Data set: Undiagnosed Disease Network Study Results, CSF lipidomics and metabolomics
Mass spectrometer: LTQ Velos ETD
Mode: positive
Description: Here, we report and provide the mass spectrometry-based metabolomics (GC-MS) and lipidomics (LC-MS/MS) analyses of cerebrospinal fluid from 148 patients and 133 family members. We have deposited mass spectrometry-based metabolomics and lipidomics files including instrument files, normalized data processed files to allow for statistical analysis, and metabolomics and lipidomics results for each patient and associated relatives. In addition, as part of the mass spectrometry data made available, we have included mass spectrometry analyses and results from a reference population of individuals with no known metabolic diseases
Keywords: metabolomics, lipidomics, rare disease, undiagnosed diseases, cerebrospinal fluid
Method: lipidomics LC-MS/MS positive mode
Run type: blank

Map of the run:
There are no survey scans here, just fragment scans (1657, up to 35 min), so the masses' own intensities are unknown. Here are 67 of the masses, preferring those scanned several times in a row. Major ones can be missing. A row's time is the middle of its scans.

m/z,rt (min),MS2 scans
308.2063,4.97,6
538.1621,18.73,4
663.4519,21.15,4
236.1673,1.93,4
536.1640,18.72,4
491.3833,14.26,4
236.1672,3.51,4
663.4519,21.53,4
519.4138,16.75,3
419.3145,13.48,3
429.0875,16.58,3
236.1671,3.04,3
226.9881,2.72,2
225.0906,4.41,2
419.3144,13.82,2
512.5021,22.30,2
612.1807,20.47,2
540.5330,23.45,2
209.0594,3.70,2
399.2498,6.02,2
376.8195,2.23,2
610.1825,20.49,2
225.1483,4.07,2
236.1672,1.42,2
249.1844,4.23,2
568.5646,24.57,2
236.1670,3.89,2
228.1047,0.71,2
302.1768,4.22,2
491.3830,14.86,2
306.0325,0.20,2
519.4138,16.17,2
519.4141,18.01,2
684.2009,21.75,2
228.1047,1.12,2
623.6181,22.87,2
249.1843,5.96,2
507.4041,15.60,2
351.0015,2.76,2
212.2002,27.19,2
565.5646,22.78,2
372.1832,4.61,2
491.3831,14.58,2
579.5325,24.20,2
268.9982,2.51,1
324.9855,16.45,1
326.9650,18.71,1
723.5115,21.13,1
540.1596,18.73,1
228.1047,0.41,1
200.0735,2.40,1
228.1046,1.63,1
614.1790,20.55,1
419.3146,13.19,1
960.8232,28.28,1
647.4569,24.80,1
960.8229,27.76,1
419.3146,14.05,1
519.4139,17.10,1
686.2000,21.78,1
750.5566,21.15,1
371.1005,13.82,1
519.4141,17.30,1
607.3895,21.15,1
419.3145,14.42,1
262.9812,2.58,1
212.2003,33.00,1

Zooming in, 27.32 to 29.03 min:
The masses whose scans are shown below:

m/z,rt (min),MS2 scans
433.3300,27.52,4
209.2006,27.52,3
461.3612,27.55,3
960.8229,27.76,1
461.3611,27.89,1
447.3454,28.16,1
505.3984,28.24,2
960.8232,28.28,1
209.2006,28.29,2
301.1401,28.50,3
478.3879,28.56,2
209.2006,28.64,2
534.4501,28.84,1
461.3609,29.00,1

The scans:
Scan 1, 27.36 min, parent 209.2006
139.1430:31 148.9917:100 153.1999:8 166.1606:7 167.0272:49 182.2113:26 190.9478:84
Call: Ion formula C13H25N2+; adduct and structure open. This scan alone may not settle the call. Some main peaks are unassigned, so the spectrum may be mixed.

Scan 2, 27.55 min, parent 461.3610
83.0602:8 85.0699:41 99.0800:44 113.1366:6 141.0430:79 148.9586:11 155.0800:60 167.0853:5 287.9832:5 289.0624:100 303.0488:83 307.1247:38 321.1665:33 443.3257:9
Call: Tentative composition C29H49O4+. This scan alone may not settle the call. Some main peaks are unassigned, so the spectrum may be mixed.

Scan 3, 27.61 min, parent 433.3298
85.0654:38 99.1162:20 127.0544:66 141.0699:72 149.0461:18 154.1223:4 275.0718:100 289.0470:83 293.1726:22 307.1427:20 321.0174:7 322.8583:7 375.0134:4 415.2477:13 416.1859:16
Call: Low-mass fragments fit 127.0544 C10H7+, 99.1162 C7H15+. No formula scored well. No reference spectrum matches.

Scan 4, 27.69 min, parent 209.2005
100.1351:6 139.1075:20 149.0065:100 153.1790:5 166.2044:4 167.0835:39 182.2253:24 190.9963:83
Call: Ion formula C13H25N2+; adduct and structure open. This scan alone may not settle the call. Some main peaks are unassigned, so the spectrum may be mixed.

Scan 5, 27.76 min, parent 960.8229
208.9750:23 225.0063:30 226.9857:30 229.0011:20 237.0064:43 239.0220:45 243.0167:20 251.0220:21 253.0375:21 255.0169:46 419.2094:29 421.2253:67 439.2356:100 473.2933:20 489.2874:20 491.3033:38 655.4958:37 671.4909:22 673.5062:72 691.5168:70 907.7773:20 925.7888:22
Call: Neutral losses: H2O + NH3 to 925.7888. No formula scored well. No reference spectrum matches.

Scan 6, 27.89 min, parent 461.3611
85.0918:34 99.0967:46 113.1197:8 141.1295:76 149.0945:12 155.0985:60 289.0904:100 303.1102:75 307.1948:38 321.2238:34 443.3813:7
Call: Tentative composition C29H49O4+. Another ion of the same compound would help confirm this. Some main peaks are unassigned, so the spectrum may be mixed.

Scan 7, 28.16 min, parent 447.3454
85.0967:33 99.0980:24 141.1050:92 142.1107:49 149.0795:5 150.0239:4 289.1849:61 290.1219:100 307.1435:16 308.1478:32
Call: Tentative composition C28H47O4+. This scan alone may not settle the call. Some main peaks are unassigned, so the spectrum may be mixed.

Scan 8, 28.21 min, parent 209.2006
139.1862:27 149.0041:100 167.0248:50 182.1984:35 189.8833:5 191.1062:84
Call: Ion formula C13H25N2+; adduct and structure open. This scan alone may not settle the call. Some main peaks are unassigned, so the spectrum may be mixed.

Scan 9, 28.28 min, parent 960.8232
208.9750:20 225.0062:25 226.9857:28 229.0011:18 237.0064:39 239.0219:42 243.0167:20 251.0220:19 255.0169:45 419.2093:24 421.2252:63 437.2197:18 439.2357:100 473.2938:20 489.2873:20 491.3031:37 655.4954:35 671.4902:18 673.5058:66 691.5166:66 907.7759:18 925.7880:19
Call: Neutral losses: H2O + NH3 to 925.7880. No formula scored well. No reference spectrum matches.

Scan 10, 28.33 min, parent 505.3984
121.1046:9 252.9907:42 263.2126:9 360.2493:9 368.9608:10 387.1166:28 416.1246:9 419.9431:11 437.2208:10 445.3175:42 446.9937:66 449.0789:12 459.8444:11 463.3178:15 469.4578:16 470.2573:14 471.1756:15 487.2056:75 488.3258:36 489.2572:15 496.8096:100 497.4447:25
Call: Tentative composition C30H53N2O4+. This scan alone may not settle the call. Some main peaks are unassigned, so the spectrum may be mixed.

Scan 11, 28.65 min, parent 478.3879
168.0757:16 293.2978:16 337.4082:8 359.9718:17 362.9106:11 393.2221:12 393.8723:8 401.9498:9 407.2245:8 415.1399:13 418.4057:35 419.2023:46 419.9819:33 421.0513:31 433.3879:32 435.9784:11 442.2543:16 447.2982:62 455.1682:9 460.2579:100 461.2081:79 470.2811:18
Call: Tentative composition C29H52NO4+. This scan alone may not settle the call. Some main peaks are unassigned, so the spectrum may be mixed.

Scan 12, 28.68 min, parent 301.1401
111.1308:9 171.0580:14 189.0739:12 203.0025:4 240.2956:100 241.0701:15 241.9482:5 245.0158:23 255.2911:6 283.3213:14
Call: Tentative composition C16H22NaO4+. This scan alone may not settle the call.

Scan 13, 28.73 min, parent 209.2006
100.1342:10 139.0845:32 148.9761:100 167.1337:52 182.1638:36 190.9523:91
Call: Ion formula C13H25N2+; adduct and structure open. This scan alone may not settle the call. Some main peaks are unassigned, so the spectrum may be mixed.

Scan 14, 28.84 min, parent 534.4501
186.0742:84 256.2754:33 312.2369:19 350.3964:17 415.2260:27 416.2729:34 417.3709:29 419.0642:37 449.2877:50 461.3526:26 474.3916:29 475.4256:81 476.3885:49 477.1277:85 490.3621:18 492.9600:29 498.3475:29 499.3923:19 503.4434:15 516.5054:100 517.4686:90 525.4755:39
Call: Tentative composition C33H60NO4+. This scan alone may not settle the call.

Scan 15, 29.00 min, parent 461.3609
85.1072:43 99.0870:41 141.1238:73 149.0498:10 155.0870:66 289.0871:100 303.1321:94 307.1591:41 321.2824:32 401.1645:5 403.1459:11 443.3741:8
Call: Tentative composition C29H49O4+. Another ion of the same compound would help confirm this. Some main peaks are unassigned, so the spectrum may be mixed.

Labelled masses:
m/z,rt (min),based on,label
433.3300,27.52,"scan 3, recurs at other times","unknown (perhaps background, or a peak's tail)"
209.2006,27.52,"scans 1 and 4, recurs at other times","probably C13H25N2+ (the spectrum may be mixed) (perhaps background, or a peak's tail)"
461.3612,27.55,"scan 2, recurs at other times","tentatively C29H49O4+ (the spectrum may be mixed) (perhaps background, or a peak's tail)"
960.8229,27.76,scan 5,unknown
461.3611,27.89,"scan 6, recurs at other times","tentatively C29H49O4+ (the spectrum may be mixed) (perhaps background, or a peak's tail)"
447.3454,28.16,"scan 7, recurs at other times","tentatively C28H47O4+ (the spectrum may be mixed) (perhaps background, or a peak's tail)"
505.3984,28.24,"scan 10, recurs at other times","tentatively C30H53N2O4+ (the spectrum may be mixed) (perhaps background, or a peak's tail)"
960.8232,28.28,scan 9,unknown
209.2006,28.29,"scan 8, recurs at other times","probably C13H25N2+ (the spectrum may be mixed) (perhaps background, or a peak's tail)"
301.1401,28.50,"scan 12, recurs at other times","tentatively C16H22NaO4+ (perhaps background, or a peak's tail)"
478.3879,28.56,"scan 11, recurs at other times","tentatively C29H52NO4+ (the spectrum may be mixed) (perhaps background, or a peak's tail)"
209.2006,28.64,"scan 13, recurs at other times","probably C13H25N2+ (the spectrum may be mixed) (perhaps background, or a peak's tail)"
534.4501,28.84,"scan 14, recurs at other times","tentatively C33H60NO4+ (perhaps background, or a peak's tail)"
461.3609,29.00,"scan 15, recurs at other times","tentatively C29H49O4+ (the spectrum may be mixed) (perhaps background, or a peak's tail)"